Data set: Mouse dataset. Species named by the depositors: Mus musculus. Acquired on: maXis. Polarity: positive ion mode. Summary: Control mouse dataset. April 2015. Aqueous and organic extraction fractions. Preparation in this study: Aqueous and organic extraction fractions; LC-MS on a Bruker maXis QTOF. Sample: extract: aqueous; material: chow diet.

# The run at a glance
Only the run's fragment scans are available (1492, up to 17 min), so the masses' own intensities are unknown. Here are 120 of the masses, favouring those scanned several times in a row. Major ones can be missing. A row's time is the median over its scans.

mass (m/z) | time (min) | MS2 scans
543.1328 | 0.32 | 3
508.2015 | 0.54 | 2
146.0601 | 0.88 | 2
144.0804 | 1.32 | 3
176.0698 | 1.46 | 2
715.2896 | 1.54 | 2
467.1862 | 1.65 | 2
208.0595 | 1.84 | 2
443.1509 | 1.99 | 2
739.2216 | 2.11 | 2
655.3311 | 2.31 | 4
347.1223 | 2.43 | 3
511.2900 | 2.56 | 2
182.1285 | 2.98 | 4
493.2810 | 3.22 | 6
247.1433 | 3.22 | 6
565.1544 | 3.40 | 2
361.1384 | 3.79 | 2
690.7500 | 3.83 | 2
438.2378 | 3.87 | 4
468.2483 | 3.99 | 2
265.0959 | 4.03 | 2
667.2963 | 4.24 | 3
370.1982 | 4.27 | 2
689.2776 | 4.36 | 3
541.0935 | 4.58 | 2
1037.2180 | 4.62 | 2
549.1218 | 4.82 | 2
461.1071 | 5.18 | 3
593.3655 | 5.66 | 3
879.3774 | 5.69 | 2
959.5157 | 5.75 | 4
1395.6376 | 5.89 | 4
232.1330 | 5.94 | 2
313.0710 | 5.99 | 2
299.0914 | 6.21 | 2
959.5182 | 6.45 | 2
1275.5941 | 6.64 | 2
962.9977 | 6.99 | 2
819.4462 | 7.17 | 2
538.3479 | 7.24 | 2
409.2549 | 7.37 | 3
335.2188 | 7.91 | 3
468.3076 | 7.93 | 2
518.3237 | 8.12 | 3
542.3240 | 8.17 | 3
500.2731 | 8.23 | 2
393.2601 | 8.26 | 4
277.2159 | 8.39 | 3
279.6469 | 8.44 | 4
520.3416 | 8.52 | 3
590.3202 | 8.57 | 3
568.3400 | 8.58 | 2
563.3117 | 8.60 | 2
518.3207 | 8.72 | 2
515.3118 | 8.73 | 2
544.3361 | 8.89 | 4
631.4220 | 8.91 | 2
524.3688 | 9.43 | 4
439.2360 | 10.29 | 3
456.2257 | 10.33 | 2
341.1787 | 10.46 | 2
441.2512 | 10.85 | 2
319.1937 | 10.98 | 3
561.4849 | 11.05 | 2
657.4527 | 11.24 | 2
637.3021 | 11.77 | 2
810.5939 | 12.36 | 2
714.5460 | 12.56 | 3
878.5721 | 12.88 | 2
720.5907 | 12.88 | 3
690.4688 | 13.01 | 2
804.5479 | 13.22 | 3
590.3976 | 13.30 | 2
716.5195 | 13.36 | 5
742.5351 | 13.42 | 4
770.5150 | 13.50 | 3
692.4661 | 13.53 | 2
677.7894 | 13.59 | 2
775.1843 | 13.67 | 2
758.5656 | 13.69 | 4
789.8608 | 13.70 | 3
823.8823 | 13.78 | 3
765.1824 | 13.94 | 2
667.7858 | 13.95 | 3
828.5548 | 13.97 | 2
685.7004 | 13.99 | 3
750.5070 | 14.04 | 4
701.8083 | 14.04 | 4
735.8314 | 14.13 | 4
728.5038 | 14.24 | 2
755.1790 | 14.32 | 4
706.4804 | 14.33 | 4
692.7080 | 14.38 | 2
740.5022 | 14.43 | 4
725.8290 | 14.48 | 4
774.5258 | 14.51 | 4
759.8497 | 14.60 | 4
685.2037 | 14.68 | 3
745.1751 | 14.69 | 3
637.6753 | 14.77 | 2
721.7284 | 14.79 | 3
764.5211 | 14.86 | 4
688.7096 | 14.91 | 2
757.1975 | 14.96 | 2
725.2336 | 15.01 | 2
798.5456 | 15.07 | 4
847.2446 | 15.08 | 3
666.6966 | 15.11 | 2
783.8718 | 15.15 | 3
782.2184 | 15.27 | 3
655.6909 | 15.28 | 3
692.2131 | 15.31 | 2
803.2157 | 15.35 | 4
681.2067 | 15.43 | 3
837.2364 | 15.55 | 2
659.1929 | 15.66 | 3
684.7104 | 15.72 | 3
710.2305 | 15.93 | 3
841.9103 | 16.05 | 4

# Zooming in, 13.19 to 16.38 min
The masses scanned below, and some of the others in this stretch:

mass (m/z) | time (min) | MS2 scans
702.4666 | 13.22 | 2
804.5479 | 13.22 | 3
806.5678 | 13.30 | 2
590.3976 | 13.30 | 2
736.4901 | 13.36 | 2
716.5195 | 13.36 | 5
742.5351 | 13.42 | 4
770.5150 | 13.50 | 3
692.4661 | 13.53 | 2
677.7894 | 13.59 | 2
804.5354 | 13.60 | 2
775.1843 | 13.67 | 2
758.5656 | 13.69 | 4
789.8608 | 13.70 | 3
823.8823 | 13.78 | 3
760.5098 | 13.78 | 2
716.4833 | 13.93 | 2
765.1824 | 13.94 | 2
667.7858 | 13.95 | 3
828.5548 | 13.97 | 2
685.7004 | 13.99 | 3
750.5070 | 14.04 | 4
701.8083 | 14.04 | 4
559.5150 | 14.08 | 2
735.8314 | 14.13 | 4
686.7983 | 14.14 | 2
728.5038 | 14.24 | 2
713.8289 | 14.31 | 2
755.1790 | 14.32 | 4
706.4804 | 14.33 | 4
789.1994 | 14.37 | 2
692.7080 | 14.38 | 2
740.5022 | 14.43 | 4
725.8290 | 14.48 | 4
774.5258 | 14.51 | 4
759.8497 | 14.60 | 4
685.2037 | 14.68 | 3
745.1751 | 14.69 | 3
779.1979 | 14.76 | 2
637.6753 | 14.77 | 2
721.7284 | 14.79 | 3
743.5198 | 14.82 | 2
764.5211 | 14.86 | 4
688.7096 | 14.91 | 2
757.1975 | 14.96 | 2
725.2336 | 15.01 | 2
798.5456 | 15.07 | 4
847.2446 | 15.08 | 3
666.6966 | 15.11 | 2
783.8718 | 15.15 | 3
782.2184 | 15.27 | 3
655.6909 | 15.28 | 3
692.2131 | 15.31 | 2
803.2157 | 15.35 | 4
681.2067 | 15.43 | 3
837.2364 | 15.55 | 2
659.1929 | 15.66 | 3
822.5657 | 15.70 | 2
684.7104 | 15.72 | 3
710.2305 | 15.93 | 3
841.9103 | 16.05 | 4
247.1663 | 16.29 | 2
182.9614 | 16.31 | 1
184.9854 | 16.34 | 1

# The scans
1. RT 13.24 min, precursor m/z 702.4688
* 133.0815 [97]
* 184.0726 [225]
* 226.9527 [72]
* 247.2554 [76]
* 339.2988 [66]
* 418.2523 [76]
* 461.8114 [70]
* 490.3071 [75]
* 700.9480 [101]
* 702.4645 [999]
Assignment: Probably PS 31:1, C37H70NO10P, as [M+H-H2O]+.

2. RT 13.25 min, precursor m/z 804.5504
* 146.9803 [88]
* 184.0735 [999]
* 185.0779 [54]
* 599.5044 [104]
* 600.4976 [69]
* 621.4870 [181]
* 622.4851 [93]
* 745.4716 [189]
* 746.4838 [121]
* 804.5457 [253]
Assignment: Probably PC 38:7, C46H78NO8P, as [M+H]+.
Peak assignments:
184.0735: C5H15NO4P+
600.4976: C38H66NO4+
746.4838: C43H71O8P+•
804.5457: C46H79NO8P+ precursor

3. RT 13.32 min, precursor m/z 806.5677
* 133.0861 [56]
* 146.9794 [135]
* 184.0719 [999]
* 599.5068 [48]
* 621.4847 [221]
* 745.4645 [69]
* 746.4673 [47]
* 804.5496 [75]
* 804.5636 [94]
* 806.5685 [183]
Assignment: C46H81NO8P+; most likely C46H80NO8P as [M+H]+. No structure assigned. Likely class: Glycerophospholipids.
Peak assignments:
184.0719: C5H15NO4P+

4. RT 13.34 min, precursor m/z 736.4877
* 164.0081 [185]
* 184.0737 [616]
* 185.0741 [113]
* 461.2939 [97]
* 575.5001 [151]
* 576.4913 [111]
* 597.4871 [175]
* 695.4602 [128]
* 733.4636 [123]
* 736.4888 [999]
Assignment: Ion formula probably C41H71NO8P+. A better scan would help confirm this.

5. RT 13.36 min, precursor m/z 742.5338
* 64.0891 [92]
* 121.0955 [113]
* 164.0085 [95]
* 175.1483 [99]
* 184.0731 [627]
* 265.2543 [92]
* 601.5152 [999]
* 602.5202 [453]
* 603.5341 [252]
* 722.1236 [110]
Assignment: Ion formula probably C41H77NO8P+. Likely class: Glycerophospholipids.
Peak assignments:
175.1483: C13H19+
184.0731: C5H15NO4P+
601.5152: C39H69O4+ (C2H8NO4P lost)
603.5341: C39H71O4+ (C2H6NO4P lost)

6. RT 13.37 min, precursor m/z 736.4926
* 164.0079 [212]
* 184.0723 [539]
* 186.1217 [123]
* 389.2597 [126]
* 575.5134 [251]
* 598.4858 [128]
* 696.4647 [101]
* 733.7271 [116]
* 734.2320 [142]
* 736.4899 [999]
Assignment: Ion formula probably C41H71NO8P+. A better scan would help confirm this.

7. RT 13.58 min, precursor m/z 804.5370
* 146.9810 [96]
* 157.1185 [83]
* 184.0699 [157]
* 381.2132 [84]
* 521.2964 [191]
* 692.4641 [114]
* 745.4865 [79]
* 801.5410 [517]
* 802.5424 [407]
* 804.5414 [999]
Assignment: Ion formula probably C42H79NO11P+.

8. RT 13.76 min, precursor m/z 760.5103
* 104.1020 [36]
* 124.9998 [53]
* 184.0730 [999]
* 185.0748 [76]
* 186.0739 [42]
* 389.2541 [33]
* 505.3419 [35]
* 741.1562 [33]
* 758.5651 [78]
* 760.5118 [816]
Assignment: A weak lead: PS 34:2, C40H74NO10P, [M+H]+.
Peak assignments:
124.9998: C2H6O4P+
184.0730: C5H15NO4P+
186.0739: C8H12NO4+
760.5118: C40H75NO10P+ precursor

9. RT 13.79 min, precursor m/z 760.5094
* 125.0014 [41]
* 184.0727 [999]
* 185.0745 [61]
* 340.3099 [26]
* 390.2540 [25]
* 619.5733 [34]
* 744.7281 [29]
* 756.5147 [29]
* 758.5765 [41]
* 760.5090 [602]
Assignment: Probably PS 34:2, C40H74NO10P, as [M+H]+.
Peak assignments:
184.0727: C5H15NO4P+
760.5090: C40H75NO10P+ precursor

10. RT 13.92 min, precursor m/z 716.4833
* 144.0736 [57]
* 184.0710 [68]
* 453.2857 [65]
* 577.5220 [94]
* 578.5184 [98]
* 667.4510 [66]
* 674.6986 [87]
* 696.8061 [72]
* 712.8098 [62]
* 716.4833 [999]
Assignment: A weak lead: PS O-32:3, C38H70NO9P, [M+H]+.

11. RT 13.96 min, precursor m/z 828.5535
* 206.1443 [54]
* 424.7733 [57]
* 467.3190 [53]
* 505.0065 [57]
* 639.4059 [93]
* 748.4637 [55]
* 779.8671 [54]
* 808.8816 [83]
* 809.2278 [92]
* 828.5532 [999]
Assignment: Ion formula probably C46H80NNaO8P+. This ion alone may not settle the call.

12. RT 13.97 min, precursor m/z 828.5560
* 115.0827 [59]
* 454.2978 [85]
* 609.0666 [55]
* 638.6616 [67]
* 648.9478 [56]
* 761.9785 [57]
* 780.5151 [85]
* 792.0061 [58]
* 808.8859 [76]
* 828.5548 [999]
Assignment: Ion formula probably C46H80NNaO8P+. This ion alone may not settle the call.

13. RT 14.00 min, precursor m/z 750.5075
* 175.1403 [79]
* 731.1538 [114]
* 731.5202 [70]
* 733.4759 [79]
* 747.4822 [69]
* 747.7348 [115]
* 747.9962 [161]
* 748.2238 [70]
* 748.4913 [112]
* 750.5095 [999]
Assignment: Ion formula probably C42H73NO8P+. A better scan would help confirm this.

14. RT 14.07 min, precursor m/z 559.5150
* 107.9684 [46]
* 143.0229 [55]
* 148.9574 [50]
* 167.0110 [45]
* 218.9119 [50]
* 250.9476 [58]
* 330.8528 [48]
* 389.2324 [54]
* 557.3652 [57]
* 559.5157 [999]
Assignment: Ion formula probably C34H68N2NaO2+. This ion alone may not settle the call.

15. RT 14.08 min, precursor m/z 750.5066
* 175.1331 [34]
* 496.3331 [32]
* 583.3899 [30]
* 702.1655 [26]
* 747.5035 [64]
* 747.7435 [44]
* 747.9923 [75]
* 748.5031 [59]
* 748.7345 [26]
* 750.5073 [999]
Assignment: Ion formula probably C42H73NO8P+. A better scan would help confirm this.

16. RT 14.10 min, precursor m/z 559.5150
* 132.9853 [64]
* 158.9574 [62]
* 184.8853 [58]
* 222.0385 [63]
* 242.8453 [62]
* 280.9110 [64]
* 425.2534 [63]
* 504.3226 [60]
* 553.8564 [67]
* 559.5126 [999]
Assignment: Ion formula probably C34H68N2NaO2+. This ion alone may not settle the call.

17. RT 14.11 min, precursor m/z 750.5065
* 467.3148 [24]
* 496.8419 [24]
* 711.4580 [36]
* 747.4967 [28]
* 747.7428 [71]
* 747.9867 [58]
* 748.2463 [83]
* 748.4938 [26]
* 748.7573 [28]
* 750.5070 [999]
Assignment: Ion formula probably C42H73NO8P+. A better scan would help confirm this.

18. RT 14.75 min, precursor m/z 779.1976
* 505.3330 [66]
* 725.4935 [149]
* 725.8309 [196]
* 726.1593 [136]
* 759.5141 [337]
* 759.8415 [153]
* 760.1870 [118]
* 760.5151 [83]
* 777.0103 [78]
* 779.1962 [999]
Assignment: Ion formula probably C33H40NaO20+.

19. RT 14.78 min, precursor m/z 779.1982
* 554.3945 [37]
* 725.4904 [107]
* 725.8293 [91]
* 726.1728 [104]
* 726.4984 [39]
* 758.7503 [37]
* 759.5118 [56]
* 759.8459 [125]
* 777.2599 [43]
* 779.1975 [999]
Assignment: Ion formula probably C33H40NaO20+.

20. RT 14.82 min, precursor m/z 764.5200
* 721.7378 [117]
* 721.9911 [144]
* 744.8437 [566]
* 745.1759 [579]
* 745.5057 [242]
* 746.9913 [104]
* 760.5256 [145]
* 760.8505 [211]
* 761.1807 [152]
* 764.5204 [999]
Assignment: Ion formula probably C43H75NO8P+. A better scan would help confirm this.

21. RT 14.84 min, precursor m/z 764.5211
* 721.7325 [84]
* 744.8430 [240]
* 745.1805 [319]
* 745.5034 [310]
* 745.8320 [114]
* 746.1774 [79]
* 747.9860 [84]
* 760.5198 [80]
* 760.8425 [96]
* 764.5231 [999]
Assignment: Ion formula probably C43H75NO8P+. A better scan would help confirm this.

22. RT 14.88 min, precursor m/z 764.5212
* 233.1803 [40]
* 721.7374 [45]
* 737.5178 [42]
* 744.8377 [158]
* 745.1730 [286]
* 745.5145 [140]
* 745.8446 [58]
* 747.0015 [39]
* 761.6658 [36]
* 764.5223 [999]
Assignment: Ion formula probably C43H75NO8P+. A better scan would help confirm this.

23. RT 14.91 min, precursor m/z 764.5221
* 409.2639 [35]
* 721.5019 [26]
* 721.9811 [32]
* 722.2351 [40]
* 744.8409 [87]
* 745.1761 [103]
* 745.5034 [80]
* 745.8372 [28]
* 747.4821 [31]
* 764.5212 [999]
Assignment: Ion formula probably C43H75NO8P+. A better scan would help confirm this.

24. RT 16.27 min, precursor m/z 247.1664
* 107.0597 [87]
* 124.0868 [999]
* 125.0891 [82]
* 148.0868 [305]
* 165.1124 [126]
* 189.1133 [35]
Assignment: Ion formula probably C12H19N6+.
Peak assignments:
107.0597: C6H7N2+ (C6H12N4 lost)
124.0868: C6H10N3+ (C6H9N3 lost)
148.0868: C8H10N3+ (C4H9N3 lost)
165.1124: C8H13N4+ (C4H6N2 lost)

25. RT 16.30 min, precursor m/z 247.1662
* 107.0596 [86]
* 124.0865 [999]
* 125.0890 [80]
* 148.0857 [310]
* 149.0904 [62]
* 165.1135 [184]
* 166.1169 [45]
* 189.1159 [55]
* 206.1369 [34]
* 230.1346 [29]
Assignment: Ion formula probably C12H19N6+. This spectrum alone may not be enough to confirm it.
Peak assignments:
107.0596: C6H7N2+ (C6H12N4 lost)
124.0865: C6H10N3+ (C6H9N3 lost)
148.0857: C8H10N3+ (C4H9N3 lost)
165.1135: C8H13N4+ (C4H6N2 lost)

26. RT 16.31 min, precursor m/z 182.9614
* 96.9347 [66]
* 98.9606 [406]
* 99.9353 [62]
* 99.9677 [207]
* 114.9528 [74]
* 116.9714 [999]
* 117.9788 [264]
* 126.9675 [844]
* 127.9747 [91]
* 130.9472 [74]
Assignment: Likely inorganic or metal-containing ion.

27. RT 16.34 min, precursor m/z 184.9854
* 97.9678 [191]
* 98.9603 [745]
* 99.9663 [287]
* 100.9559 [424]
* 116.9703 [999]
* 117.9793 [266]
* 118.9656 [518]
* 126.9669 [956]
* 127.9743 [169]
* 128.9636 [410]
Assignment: Likely inorganic or metal-containing ion.

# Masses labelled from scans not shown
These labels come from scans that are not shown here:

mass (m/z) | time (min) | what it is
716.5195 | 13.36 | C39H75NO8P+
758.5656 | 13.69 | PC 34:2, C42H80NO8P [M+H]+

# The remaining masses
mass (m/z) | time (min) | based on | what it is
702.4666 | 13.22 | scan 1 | likely PS 31:1, C37H70NO10P [M+H-H2O]+, though it lies in a PEG-type series
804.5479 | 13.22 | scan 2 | likely PC 38:7, C46H78NO8P [M+H]+
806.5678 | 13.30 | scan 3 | probably C46H80NO8P [M+H]+
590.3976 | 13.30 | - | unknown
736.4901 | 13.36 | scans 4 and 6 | tentatively C41H71NO8P+, in a PEG-type series, so probably a contaminant
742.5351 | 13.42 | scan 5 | tentatively C41H77NO8P+
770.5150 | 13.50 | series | likely a PEG-type polymer or detergent, in a series 44.026 Da apart in neutral mass
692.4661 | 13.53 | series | likely a PEG-type polymer or detergent, in a series 44.026 Da apart in neutral mass
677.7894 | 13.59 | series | likely a PEG-type polymer or detergent, in a series 44.026 Da apart in neutral mass
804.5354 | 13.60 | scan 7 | tentatively C42H79NO11P+, in a PEG-type series, so probably a contaminant
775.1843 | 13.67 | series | likely a PEG-type polymer or detergent, in a series 44.026 Da apart in neutral mass
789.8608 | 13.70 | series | likely a PEG-type polymer or detergent, in a series 44.026 Da apart in neutral mass
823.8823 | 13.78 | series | likely a PEG-type polymer or detergent, in a series 44.026 Da apart in neutral mass
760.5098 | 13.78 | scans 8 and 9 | likely PS 34:2, C40H74NO10P [M+H]+, though it lies in a PEG-type series
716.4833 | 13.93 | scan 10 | tentatively PS O-32:3, C38H70NO9P [M+H]+, though it lies in a PEG-type series
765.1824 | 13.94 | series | likely a PEG-type polymer or detergent, in a series 44.026 Da apart in neutral mass
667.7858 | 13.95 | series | likely a PEG-type polymer or detergent, in a series 44.026 Da apart in neutral mass
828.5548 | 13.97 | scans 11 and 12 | tentatively C46H80NNaO8P+, in a PEG-type series, so probably a contaminant
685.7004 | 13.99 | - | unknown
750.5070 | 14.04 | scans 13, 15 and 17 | tentatively C42H73NO8P+, in a PEG-type series, so probably a contaminant
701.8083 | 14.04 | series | likely a PEG-type polymer or detergent, in a series 44.026 Da apart in neutral mass
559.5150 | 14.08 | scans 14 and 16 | tentatively C34H68N2NaO2+
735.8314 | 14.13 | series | likely a PEG-type polymer or detergent, in a series 44.026 Da apart in neutral mass
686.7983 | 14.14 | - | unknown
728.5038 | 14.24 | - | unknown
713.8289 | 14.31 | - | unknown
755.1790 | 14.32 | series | likely a PEG-type polymer or detergent, in a series 44.026 Da apart in neutral mass
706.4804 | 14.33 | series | likely a PEG-type polymer or detergent, in a series 44.026 Da apart in neutral mass
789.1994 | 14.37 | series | likely a PEG-type polymer or detergent, in a series 44.026 Da apart in neutral mass
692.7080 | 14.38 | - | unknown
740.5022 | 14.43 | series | likely a PEG-type polymer or detergent, in a series 44.026 Da apart in neutral mass
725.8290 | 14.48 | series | likely a PEG-type polymer or detergent, in a series 44.026 Da apart in neutral mass
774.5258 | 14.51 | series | likely a PEG-type polymer or detergent, in a series 44.026 Da apart in neutral mass
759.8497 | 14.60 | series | likely a PEG-type polymer or detergent, in a series 44.026 Da apart in neutral mass
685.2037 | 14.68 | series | likely a PEG-type polymer or detergent, in a series 44.026 Da apart in neutral mass
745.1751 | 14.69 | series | likely a PEG-type polymer or detergent, in a series 44.026 Da apart in neutral mass
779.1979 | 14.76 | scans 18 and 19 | tentatively C33H40NaO20+, in a PEG-type series, so probably a contaminant
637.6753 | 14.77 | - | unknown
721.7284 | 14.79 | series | likely a PEG-type polymer or detergent, in a series 44.026 Da apart in neutral mass
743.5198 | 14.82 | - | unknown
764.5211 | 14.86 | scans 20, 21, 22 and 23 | tentatively C43H75NO8P+, in a PEG-type series, so probably a contaminant
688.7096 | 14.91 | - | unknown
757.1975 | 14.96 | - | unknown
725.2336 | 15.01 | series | likely a PEG-type polymer or detergent, in a series 44.026 Da apart in neutral mass
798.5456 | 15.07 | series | likely a PEG-type polymer or detergent, in a series 44.026 Da apart in neutral mass
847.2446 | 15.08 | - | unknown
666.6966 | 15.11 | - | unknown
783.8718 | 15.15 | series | likely a PEG-type polymer or detergent, in a series 44.026 Da apart in neutral mass
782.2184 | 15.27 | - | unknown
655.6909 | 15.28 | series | likely a PEG-type polymer or detergent, in a series 44.026 Da apart in neutral mass
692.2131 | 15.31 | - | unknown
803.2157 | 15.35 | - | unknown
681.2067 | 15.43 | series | likely a PEG-type polymer or detergent, in a series 44.026 Da apart in neutral mass
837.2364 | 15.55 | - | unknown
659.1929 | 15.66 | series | likely a PEG-type polymer or detergent, in a series 44.026 Da apart in neutral mass
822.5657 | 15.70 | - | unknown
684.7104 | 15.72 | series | likely a PEG-type polymer or detergent, in a series 44.026 Da apart in neutral mass
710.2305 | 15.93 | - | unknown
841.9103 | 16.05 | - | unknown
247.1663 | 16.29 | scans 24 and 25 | tentatively C12H19N6+
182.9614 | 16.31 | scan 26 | probably an inorganic or metal-containing ion
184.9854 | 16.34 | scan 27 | probably an inorganic or metal-containing ion